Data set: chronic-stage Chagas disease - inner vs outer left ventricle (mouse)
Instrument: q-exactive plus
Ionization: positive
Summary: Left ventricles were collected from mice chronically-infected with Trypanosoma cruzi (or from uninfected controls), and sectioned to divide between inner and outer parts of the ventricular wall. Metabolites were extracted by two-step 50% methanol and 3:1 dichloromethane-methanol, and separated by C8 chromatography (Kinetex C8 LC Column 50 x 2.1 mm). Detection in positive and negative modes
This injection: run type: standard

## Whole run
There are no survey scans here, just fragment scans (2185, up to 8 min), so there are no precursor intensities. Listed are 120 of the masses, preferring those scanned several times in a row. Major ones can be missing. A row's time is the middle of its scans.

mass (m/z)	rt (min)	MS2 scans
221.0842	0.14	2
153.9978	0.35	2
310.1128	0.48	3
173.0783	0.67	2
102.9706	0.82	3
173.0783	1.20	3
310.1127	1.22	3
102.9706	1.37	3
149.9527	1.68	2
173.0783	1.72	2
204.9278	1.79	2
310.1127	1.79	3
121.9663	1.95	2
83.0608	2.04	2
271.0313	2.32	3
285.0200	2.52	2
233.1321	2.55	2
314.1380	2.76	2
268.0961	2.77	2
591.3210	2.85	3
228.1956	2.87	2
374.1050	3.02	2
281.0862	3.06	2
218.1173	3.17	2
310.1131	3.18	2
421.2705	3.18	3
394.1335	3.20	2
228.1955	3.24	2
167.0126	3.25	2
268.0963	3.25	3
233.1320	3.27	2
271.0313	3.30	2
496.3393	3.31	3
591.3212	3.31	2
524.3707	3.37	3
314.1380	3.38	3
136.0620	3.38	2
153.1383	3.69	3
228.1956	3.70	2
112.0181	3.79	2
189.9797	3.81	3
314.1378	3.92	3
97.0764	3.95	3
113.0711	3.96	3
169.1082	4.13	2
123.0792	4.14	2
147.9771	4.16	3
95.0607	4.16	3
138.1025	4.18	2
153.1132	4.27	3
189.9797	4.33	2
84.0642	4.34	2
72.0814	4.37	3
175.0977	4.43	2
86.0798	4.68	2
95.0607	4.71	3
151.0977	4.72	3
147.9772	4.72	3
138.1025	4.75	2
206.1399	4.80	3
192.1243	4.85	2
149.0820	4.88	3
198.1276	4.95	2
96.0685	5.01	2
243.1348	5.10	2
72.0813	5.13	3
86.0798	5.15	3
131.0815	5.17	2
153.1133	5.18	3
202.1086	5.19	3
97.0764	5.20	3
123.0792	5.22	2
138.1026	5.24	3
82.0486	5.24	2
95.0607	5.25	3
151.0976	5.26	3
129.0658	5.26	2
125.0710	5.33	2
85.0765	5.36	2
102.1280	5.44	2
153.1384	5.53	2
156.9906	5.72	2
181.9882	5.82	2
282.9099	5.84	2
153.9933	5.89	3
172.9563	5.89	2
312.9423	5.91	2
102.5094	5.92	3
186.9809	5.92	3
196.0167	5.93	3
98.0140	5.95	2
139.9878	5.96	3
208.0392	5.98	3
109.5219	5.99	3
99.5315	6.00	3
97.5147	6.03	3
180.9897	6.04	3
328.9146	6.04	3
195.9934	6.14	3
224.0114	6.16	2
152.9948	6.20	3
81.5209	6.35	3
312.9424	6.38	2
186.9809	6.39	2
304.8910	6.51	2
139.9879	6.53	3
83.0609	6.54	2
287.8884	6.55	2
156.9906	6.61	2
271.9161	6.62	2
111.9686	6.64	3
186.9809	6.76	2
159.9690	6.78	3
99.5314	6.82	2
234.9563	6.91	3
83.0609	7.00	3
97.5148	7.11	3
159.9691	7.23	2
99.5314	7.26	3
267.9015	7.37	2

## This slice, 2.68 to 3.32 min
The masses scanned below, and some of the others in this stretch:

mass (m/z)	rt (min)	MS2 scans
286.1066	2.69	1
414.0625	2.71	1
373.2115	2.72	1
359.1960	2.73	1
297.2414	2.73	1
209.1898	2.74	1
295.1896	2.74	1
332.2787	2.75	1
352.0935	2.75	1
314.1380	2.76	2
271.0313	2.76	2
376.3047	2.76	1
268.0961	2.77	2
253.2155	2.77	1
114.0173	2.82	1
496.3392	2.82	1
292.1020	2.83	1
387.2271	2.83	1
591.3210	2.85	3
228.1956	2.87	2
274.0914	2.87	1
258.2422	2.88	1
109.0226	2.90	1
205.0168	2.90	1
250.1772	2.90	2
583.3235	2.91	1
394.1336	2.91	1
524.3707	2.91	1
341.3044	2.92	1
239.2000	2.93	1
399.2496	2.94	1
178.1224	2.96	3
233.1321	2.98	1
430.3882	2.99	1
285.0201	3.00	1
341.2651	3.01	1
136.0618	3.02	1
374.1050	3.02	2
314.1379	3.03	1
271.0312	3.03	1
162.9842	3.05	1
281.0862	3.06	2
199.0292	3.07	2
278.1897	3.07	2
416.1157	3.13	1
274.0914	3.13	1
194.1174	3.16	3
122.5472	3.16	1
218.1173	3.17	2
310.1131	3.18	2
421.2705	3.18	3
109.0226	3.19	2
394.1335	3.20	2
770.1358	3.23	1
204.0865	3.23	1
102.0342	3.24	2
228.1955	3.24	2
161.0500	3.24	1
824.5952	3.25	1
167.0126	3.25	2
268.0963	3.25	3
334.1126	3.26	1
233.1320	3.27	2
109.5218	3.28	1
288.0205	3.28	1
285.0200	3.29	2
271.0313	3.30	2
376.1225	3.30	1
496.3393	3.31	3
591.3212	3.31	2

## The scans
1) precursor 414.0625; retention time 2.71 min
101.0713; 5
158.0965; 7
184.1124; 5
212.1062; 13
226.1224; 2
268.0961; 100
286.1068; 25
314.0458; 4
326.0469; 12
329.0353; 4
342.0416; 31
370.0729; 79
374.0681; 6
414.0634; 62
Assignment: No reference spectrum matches. Candidate ion formulas, none certain: C12H20N3O9S2+, score 0.60. If right, neutral C12H19N3O9S2, [M+H]+. Assuming C12H20N3O9S2+: assigned product ions: 370.0729 C11H20N3O7S2+, 342.0416 C9H16N3O7S2+, 326.0469 C9H16N3O6S2+, 314.0458 C11H12N3O6S+, 268.0961 C8H18N3O5S+, 158.0965 C11H12N+, 101.0713 C4H9N2O+. Neutral losses: CO2 to 370.0729.

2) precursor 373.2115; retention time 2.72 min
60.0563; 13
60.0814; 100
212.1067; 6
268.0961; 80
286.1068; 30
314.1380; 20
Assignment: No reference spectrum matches. Candidate ion formulas, none certain: C21H29N2O4+, score 0.59. If right, neutral C21H28N2O4, [M+H]+. Assuming C21H29N2O4+: peaks explained: 314.1380 C18H20NO4+, 286.1068 C16H16NO4+, 212.1067 C14H14NO+, 60.0814 C3H10N+. Neutral losses: C3H9N to 314.1380.

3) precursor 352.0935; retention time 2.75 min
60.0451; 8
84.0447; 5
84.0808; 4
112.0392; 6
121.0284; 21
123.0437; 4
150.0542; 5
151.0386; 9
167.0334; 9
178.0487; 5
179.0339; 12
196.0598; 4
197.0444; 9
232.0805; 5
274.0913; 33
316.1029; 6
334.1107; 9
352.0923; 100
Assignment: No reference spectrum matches. Candidate ion formulas, none certain: C16H16F2N3O2S+, score 0.89. If right, neutral C16H15F2N3O2S, [M+H]+. Assuming C16H16F2N3O2S+: fragment formulas: 197.0444 C7H11F2O2S+, 179.0339 C7H9F2OS+, 151.0386 C6H9F2S+, 123.0437 C7H7O2+, 121.0284 C7H5O2+, 112.0392 C5H6NO2+, 84.0808 C5H10N+, 84.0447 C4H6NO+, 60.0451 C2H6NO+.

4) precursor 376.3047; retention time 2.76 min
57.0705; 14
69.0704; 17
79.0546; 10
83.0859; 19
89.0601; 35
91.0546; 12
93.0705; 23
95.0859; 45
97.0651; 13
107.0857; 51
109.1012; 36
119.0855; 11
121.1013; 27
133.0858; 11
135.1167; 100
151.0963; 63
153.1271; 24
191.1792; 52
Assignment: Likely formula C20H38O5 ([M+NH4]+, ion C20H42NO5+). (p = 0.88).
Fragment ions: 57.0705 = C4H9+; 69.0704 = C5H9+; 79.0546 = C6H7+; 83.0859 = C6H11+; 91.0546 = C7H7+; 93.0705 = C7H9+; 95.0859 = C7H11+; 97.0651 = C6H9O+; 107.0857 = C8H11+; 109.1012 = C8H13+; 119.0855 = C9H11+; 121.1013 = C9H13+; 135.1167 = C10H15+; 151.0963 = C6H15O4+; 153.1271 = C10H17O+; 191.1792 = C14H23+

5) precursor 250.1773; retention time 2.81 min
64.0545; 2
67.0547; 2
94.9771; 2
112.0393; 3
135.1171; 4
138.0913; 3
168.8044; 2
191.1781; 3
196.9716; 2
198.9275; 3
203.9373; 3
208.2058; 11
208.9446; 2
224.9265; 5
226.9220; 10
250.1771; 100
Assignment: The ion is C13H25NNaO2+. Another ion of the same compound would help confirm this.

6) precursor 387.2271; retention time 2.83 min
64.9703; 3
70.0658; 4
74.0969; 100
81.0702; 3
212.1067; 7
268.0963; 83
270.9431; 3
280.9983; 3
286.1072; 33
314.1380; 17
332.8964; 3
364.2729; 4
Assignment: Likely formula C22H30N2O4 ([M+H]+, ion C22H31N2O4+). (p = 0.88).
Fragment ions: 70.0658 = C4H8N+; 74.0969 = C4H12N+; 212.1067 = C14H14NO+; 286.1072 = C16H16NO4+; 314.1380 = C18H20NO4+ loss of C4H11N

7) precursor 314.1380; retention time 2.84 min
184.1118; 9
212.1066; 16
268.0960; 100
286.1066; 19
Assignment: Best structure, with high confidence: Coumarin 314, CCOC(=O)c1cc2cc3c4c(c2oc1=O)CCCN4CCC3 (C18H19NO4, [M+H]+). (p = 0.90). Class: Coumarins and derivatives.
Chance of each structure for C18H19NO4 [M+H]+: Coumarin 314, CCOC(=O)c1cc2cc3c4c(c2oc1=O)CCCN4CCC3, p=90%; not listed, p=10%
Fragment ions: 184.1118 = C13H14N+; 212.1066 = C14H14NO+; 268.0960 = C16H14NO3+ loss of C2H6O; 286.1066 = C16H16NO4+ loss of C2H4

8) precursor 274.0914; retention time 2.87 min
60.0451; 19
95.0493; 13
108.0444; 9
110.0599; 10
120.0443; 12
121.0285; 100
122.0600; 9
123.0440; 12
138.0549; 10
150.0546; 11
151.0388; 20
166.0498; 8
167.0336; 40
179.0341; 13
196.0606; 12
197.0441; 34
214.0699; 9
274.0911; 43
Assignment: The ion is C11H16NO7+. (p = 1.00). Class: Organooxygen compounds.
Fragment ions: 60.0451 = C2H6NO+; 95.0493 = C6H7O+; 108.0444 = C6H6NO+; 110.0599 = C6H8NO+; 120.0443 = C7H6NO+; 121.0285 = C7H5O2+; 122.0600 = C7H8NO+; 123.0440 = C7H7O2+; 138.0549 = C7H8NO2+; 150.0546 = C8H8NO2+; 151.0388 = C8H7O3+; 166.0498 = C8H8NO3+; 167.0336 = C8H7O4+; 179.0341 = C9H7O4+; 196.0606 = C9H10NO4+ loss of C2H6O3; 197.0441 = C9H9O5+ loss of C2H7NO2; 274.0911 = C11H16NO7+ (precursor)

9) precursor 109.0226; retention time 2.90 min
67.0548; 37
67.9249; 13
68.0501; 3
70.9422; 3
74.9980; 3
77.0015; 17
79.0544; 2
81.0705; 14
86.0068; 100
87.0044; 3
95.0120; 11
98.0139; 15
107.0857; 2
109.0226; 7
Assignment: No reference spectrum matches. No confident formula.

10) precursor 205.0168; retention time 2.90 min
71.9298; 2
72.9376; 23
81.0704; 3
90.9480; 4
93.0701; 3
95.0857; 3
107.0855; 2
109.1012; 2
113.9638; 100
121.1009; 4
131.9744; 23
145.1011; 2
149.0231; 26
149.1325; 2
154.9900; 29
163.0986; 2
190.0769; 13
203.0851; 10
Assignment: Reads as inorganic or metal-containing ion. (p = 0.80)

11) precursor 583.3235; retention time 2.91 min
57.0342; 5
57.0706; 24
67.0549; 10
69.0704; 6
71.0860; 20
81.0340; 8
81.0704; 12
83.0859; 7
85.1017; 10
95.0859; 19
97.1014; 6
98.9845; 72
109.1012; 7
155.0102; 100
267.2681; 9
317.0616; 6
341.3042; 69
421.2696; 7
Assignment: Probably LPI 18:0, C27H53O12P, as [M+H-H2O]+. (p = 0.85).
Fragment ions: 57.0342 = C3H5O+; 57.0706 = C4H9+; 67.0549 = C5H7+; 69.0704 = C5H9+; 71.0860 = C5H11+; 81.0340 = C5H5O+; 81.0704 = C6H9+; 83.0859 = C6H11+; 85.1017 = C6H13+; 95.0859 = C7H11+; 97.1014 = C7H13+; 98.9845 = H4O4P+; 109.1012 = C8H13+; 155.0102 = C3H8O5P+; 267.2681 = C18H35O+; 341.3042 = C21H41O3+

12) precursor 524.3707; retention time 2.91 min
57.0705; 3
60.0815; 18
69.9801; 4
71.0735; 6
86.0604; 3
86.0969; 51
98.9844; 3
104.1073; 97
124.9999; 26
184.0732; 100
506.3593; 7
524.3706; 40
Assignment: lysophosphatidylcholine; LPC 18:0; C26H54NO7P; [M+H]+.
Fragment ions: 60.0815 = C3H10N+; 86.0969 = C5H12N+; 104.1073 = C5H14NO+; 124.9999 = C2H6O4P+; 184.0732 = C5H15NO4P+; 506.3593 = C26H53NO6P+ loss of H2O; 524.3706 = C26H55NO7P+ (precursor)

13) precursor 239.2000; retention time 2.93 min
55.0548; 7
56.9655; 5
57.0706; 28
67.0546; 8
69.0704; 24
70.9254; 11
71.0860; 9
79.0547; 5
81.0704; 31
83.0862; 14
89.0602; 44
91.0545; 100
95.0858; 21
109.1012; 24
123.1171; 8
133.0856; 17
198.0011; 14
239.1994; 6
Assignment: Likely formula C15H26O2 ([M+H]+, ion C15H27O2+). (p = 0.90).
Fragment ions: 55.0548 = C4H7+; 57.0706 = C4H9+; 67.0546 = C5H7+; 69.0704 = C5H9+; 71.0860 = C5H11+; 79.0547 = C6H7+; 81.0704 = C6H9+; 83.0862 = C6H11+; 91.0545 = C7H7+; 95.0858 = C7H11+; 109.1012 = C8H13+; 123.1171 = C9H15+; 239.1994 = C15H27O2+ (precursor)

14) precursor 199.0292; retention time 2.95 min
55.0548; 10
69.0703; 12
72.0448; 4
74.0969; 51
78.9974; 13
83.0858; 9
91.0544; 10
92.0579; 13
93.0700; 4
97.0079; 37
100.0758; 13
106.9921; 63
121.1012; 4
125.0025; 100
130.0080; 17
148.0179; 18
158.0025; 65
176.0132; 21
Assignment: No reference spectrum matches. No confident formula. Low-mass fragments fit 55.0548 C4H7+.

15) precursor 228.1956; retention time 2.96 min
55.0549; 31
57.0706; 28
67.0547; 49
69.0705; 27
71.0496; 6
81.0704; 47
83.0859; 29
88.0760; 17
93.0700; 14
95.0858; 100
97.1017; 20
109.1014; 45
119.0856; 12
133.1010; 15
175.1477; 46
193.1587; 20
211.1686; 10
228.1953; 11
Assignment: The ion is C13H26NO2+. (p = 1.00).
Fragment ions: 55.0549 = C4H7+; 57.0706 = C4H9+; 67.0547 = C5H7+; 69.0705 = C5H9+; 71.0496 = C4H7O+; 81.0704 = C6H9+; 83.0859 = C6H11+; 88.0760 = C4H10NO+; 93.0700 = C7H9+; 95.0858 = C7H11+; 97.1017 = C7H13+; 109.1014 = C8H13+; 119.0856 = C9H11+; 133.1010 = C10H13+; 175.1477 = C13H19+ loss of 2 H2O + NH3; 193.1587 = C13H21O+ loss of H2O + NH3; 211.1686 = C13H23O2+ loss of NH3; 228.1953 = C13H26NO2+ (precursor)

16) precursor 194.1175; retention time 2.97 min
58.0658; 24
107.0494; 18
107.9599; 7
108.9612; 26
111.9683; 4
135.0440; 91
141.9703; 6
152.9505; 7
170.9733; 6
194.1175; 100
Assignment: The ion is C11H16NO2+. (p = 0.96).
Chance of each structure for C11H16NO2 [M]+: (4-carboxyphenyl)methyl-trimethylazanium, C[N+](C)(C)Cc1ccc(C(=O)O)cc1, p=30%; not listed, p=70%
Fragment ions: 58.0658 = C3H8N+; 107.0494 = C7H7O+ loss of C4H9NO; 135.0440 = C8H7O2+ loss of C3H9N; 194.1175 = C11H16NO2+ (precursor)

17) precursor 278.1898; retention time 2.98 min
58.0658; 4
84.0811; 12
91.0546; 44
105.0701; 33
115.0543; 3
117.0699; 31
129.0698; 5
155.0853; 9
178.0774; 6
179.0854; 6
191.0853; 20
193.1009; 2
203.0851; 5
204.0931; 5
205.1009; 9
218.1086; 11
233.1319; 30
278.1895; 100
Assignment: [M+H]+ of Amitriptyline (C20H23N); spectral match. CN(C)CCC=C1c2ccccc2CCc2ccccc21. Class: Benzenoids / Dibenzocycloheptenes.
Fragment ions: 58.0658 = C3H8N+ dimethyliminium; 84.0811 = C5H10N+; 91.0546 = C7H7+ benzyl/tropylium; 105.0701 = C8H9+; 115.0543 = C9H7+; 117.0699 = C9H9+; 129.0698 = C10H9+; 155.0853 = C12H11+; 178.0774 = C14H10+•; 179.0854 = C14H11+ loss of C6H13N; 191.0853 = C15H11+ loss of C5H13N; 193.1009 = C15H13+ loss of C5H11N; 204.0931 = C16H12+•; 205.1009 = C16H13+ (*C=C1c2ccccc2CCc2ccccc21); 218.1086 = C17H14+•; 233.1319 = C18H17+ loss of C2H7N; 278.1895 = C20H24N+ (precursor)

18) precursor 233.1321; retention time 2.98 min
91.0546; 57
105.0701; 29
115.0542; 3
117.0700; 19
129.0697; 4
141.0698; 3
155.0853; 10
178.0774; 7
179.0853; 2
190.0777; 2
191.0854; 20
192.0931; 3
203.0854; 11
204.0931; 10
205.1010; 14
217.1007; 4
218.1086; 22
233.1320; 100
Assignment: The ion is C18H17+. (p = 1.00).
Fragment ions: 91.0546 = C7H7+; 105.0701 = C8H9+; 115.0542 = C9H7+; 117.0700 = C9H9+; 129.0697 = C10H9+; 141.0698 = C11H9+ loss of C7H8; 155.0853 = C12H11+ loss of C6H6; 178.0774 = C14H10+•; 191.0854 = C15H11+ loss of C3H6; 203.0854 = C16H11+ loss of C2H6; 204.0931 = C16H12+•; 205.1010 = C16H13+ loss of C2H4; 217.1007 = C17H13+ loss of CH4; 218.1086 = C17H14+•; 233.1320 = C18H17+ (precursor)

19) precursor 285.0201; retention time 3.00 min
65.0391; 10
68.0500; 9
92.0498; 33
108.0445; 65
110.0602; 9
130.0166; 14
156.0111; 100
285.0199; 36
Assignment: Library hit: Sulfachloropyridazine; C10H9ClN4O2S; [M+H]+; Nc1ccc(S(=O)(=O)Nc2ccc(Cl)nn2)cc1. Compound class: Benzenoids / Benzene and substituted derivatives.
Fragment ions: 65.0391 = C5H5+; 68.0500 = C4H6N+; 92.0498 = C6H6N+ (*c1ccc(N)cc1); 108.0445 = C6H6NO+; 110.0602 = C6H8NO+; 130.0166 = C4H5ClN3+ (*Nc1ccc(Cl)nn1); 156.0111 = C6H6NO2S+ (*S(=O)(=O)c1ccc(N)cc1); 285.0199 = C10H10ClN4O2S+ (precursor)

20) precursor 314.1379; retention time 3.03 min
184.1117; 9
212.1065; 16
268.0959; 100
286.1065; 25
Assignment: Best structure, with high confidence: Coumarin 314, CCOC(=O)c1cc2cc3c4c(c2oc1=O)CCCN4CCC3 (C18H19NO4, [M+H]+). (p = 0.90). Class: Coumarins and derivatives.
Chance of each structure for C18H19NO4 [M+H]+: Coumarin 314, CCOC(=O)c1cc2cc3c4c(c2oc1=O)CCCN4CCC3, p=90%; not listed, p=10%
Fragment ions: 184.1117 = C13H14N+; 212.1065 = C14H14NO+; 268.0959 = C16H14NO3+ loss of C2H6O; 286.1065 = C16H16NO4+ loss of C2H4

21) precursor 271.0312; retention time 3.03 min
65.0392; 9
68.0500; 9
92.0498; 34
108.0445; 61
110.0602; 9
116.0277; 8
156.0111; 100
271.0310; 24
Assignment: C9H10N4O2S2, seen as [M+H]+. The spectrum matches sulfamethizole, Cc1nnc(NS(=O)(=O)c2ccc(N)cc2)s1 (MSI level 2). Isomers are not excluded. Class: Benzene and substituted derivatives.
Fragment ions: 65.0392 = C5H5+; 68.0500 = C4H6N+; 92.0498 = C6H6N+ (*c1ccc(N)cc1); 108.0445 = C6H6NO+; 110.0602 = C6H8NO+; 116.0277 = C3H6N3S+; 156.0111 = C6H6NO2S+ (*S(=O)(=O)c1ccc(N)cc1); 271.0310 = C9H11N4O2S2+ (precursor)

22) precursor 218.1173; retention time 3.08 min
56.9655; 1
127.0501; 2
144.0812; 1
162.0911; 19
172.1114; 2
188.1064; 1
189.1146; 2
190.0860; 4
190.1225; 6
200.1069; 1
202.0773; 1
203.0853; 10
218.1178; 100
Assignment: Likely formula C13H15NO2 ([M+H]+, ion C13H16NO2+). (p = 0.98).
Chance of each structure for C13H15NO2 [M+H]+: O=Cc1cc2c3c(c1O)CCCN3CCC2, p=49%; O=CC1CCN2CCCc3c(O)ccc1c32, p=3%; not listed, p=48%
Fragment ions: 162.0911 = C10H12NO+ loss of C3H4O; 172.1114 = C12H14N+ loss of CH2O2; 188.1064 = C12H14NO+ loss of CH2O; 189.1146 = C12H15NO+•; 190.0860 = C11H12NO2+ loss of C2H4; 190.1225 = C12H16NO+ loss of CO; 218.1178 = C13H16NO2+ (precursor)

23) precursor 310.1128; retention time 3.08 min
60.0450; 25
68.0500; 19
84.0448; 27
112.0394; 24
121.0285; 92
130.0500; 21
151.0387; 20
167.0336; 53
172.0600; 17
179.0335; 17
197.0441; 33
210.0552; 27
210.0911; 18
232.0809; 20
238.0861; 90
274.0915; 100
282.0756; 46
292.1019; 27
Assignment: Level 2: N-acetylneuraminate | C11H19NO9 | [M+H]+ | CC(O)=NC1C(O)CC(O)(C(=O)O)OC1C(O)C(O)CO Alternative with the same formula: Aceneuramic acid (CC(=O)NC(C(O)CC(=O)C(=O)O)C(O)C(O)C(O)CO). (Organooxygen compounds).
Fragment ions: 60.0450 = C2H6NO+; 68.0500 = C4H6N+; 84.0448 = C4H6NO+; 112.0394 = C5H6NO2+; 121.0285 = C7H5O2+; 130.0500 = C5H8NO3+; 151.0387 = C8H7O3+; 167.0336 = C8H7O4+; 172.0600 = C7H10NO4+; 179.0335 = C9H7O4+; 197.0441 = C9H9O5+; 232.0809 = C9H14NO6+ loss of C2H6O3; 274.0915 = C11H16NO7+ loss of 2 H2O; 292.1019 = C11H18NO8+ loss of H2O

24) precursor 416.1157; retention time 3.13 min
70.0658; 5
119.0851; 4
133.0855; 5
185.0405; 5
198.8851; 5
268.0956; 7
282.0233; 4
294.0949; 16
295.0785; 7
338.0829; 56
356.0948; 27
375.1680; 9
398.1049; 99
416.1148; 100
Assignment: Likely formula C15H23NO11 ([M+Na]+, ion C15H23NNaO11+). (p = 0.94).
Chance of each structure for C15H23NO11 [M+Na]+: CC(=O)NC1C(O)CC(O)(C(=O)O)OC1C(O)C(COC(C)=O)OC(C)=O, p=16%; CC(=O)NC1C(O)CC(O)(C(=O)O)OC1C(OC(C)=O)C(O)COC(C)=O, p=10%; not listed, p=74%
Fragment ions: 70.0658 = C4H8N+; 119.0851 = C9H11+; 133.0855 = C6H13O3+; 282.0233 = C9H9NNaO8+; 294.0949 = C12H17NNaO6+; 295.0785 = C12H16NaO7+; 356.0948 = C13H19NNaO9+ loss of C2H4O2; 398.1049 = C15H21NNaO10+ loss of H2O; 416.1148 = C15H23NNaO11+ (precursor)

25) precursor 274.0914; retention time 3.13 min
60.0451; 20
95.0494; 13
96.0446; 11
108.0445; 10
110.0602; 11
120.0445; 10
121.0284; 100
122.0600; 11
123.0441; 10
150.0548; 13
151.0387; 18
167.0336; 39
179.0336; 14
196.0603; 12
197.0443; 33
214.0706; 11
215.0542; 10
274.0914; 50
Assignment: The ion is C11H16NO7+. (p = 1.00). Class: Organooxygen compounds. May be an in-source fragment.
Fragment ions: 60.0451 = C2H6NO+; 95.0494 = C6H7O+; 96.0446 = C5H6NO+; 108.0445 = C6H6NO+; 110.0602 = C6H8NO+; 120.0445 = C7H6NO+; 121.0284 = C7H5O2+; 122.0600 = C7H8NO+; 123.0441 = C7H7O2+; 150.0548 = C8H8NO2+; 151.0387 = C8H7O3+; 167.0336 = C8H7O4+; 179.0336 = C9H7O4+; 196.0603 = C9H10NO4+ loss of C2H6O3; 197.0443 = C9H9O5+ loss of C2H7NO2; 214.0706 = C9H12NO5+ loss of C2H4O2; 274.0914 = C11H16NO7+ (precursor)

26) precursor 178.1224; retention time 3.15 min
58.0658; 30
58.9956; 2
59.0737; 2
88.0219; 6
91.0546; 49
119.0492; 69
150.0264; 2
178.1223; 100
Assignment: The ion is C11H16NO+. (p = 1.00). Class: Benzene and substituted derivatives.
Chance of each structure for C11H16NO [M]+: (3-formylphenyl)methyl-trimethylazanium, C[N+](C)(C)Cc1cccc(C=O)c1, p=28%; (2-formylphenyl)methyl-trimethylazanium, C[N+](C)(C)Cc1ccccc1C=O, p=27%; trimethyl(phenacyl)azanium, C[N+](C)(C)CC(=O)c1ccccc1, p=16%; (4-formylphenyl)methyl-trimethylazanium, C[N+](C)(C)Cc1ccc(C=O)cc1, p=4%; not listed, p=25%
Fragment ions: 58.0658 = C3H8N+; 91.0546 = C7H7+ loss of C4H9NO; 119.0492 = C8H7O+ loss of C3H9N; 178.1223 = C11H16NO+ (precursor)

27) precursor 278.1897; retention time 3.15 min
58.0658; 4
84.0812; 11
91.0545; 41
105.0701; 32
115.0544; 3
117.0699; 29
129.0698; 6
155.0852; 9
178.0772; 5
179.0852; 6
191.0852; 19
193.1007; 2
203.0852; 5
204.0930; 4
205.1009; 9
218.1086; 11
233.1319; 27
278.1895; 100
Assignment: Amitriptyline, C20H23N, [M+H]+, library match (level 2). SMILES CN(C)CCC=C1c2ccccc2CCc2ccccc21. Class: Benzenoids / Dibenzocycloheptenes.
Fragment ions: 58.0658 = C3H8N+ dimethyliminium; 84.0812 = C5H10N+; 91.0545 = C7H7+ benzyl/tropylium; 105.0701 = C8H9+; 115.0544 = C9H7+; 117.0699 = C9H9+; 129.0698 = C10H9+; 155.0852 = C12H11+; 178.0772 = C14H10+•; 179.0852 = C14H11+ loss of C6H13N; 191.0852 = C15H11+ loss of C5H13N; 193.1007 = C15H13+ loss of C5H11N; 204.0930 = C16H12+•; 205.1009 = C16H13+ (*C=C1c2ccccc2CCc2ccccc21); 218.1086 = C17H14+•; 233.1319 = C18H17+ loss of C2H7N; 278.1895 = C20H24N+ (precursor)

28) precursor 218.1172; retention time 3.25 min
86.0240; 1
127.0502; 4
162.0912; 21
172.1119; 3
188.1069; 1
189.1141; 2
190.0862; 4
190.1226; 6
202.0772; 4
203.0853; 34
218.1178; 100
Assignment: Likely formula C13H15NO2 ([M+H]+, ion C13H16NO2+).

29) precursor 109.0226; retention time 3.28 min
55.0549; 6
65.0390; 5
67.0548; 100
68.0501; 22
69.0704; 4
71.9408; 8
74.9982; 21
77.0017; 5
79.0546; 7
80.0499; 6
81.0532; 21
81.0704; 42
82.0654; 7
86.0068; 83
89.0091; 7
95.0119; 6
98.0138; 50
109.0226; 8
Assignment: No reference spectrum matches. No confident formula.

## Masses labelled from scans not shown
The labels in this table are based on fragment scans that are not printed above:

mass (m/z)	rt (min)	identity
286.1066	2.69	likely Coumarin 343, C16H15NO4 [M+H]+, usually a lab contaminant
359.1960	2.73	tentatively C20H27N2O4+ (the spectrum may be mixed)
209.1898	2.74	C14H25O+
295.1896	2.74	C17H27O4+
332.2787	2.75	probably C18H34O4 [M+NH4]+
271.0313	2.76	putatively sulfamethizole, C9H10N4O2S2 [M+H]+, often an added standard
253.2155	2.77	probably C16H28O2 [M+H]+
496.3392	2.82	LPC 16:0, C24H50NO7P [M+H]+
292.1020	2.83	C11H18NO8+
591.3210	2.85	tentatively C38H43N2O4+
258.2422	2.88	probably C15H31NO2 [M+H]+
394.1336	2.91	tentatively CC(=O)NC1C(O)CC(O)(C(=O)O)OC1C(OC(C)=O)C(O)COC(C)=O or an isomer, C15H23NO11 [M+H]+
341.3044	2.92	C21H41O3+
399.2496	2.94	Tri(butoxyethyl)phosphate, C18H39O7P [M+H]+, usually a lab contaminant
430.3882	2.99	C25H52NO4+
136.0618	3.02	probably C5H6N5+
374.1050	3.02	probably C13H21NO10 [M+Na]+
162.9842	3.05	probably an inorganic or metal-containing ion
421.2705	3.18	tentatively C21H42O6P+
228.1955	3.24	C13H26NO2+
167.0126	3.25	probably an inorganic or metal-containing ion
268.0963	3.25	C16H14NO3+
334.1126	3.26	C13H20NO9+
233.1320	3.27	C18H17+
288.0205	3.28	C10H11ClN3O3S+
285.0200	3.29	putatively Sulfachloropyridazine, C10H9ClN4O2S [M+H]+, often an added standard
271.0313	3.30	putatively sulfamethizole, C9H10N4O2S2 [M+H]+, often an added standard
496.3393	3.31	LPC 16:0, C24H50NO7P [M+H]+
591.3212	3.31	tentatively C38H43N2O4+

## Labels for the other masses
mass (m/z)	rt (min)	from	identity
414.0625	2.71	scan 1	no label
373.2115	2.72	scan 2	no label
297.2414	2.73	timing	probably [M+H-H2O]+ of the molecule that gives 332.2787 (C18H34O4)
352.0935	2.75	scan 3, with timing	probably [M+K]+ of the molecule that gives 314.1380 (Coumarin 314), usually a lab contaminant
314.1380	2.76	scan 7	Coumarin 314, C18H19NO4 [M+H]+, usually a lab contaminant
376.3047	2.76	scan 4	probably C20H38O5 [M+NH4]+
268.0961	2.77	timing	probably [M+H-H2O]+ of the molecule that gives 286.1066 (likely Coumarin 343), usually a lab contaminant
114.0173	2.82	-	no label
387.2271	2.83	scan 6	probably C22H30N2O4 [M+H]+
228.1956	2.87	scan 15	C13H26NO2+
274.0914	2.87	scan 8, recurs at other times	C11H16NO7+ (perhaps background, or a peak's tail)
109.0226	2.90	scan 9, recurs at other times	no label (perhaps background, or a peak's tail)
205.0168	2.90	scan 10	probably an inorganic or metal-containing ion
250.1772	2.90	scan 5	probably C13H25NNaO2+
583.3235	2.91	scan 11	likely LPI 18:0, C27H53O12P [M+H-H2O]+
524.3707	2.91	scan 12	LPC 18:0, C26H54NO7P [M+H]+
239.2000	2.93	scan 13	probably C15H26O2 [M+H]+
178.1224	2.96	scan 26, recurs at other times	C11H16NO+ (perhaps background, or a peak's tail)
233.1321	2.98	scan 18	C18H17+
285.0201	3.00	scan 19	putatively Sulfachloropyridazine, C10H9ClN4O2S [M+H]+, often an added standard
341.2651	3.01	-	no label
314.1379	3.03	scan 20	Coumarin 314, C18H19NO4 [M+H]+, usually a lab contaminant
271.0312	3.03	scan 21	putatively sulfamethizole, C9H10N4O2S2 [M+H]+, often an added standard
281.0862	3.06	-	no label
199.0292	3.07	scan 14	no label
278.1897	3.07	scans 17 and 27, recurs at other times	putatively Amitriptyline, C20H23N [M+H]+ (perhaps background, or a peak's tail)
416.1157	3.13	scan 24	probably C15H23NO11 [M+Na]+
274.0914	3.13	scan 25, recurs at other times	C11H16NO7+ (perhaps background, or a peak's tail)
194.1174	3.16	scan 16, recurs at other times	C11H16NO2+ (perhaps background, or a peak's tail)
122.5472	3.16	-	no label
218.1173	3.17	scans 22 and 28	probably C13H15NO2 [M+H]+
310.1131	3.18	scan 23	putatively N-acetylneuraminate or an isomer, C11H19NO9 [M+H]+
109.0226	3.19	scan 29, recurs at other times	no label (perhaps background, or a peak's tail)
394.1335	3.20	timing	probably [M+H]+ of the molecule that gives 416.1157 (C15H23NO11)
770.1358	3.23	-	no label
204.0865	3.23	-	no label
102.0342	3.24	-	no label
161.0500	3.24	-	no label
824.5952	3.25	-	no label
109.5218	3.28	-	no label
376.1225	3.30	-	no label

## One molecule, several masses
- At 2.69 min, 2 masses probably come from one molecule, likely Coumarin 343 (C16H15NO4), usually a lab contaminant: 286.1066 [M+H]+ and 268.0961 [M+H-H2O]+.
- At 2.75 min, 2 masses probably come from one molecule, C18H34O4: 332.2787 [M+NH4]+ and 297.2414 [M+H-H2O]+.
- At 2.76 min, 2 masses probably come from one molecule, Coumarin 314 (C18H19NO4), usually a lab contaminant: 314.1380 [M+H]+ and 352.0935 [M+K]+.
- At 3.13 min, 2 masses probably come from one molecule, C15H23NO11: 416.1157 [M+Na]+ and 394.1335 [M+H]+.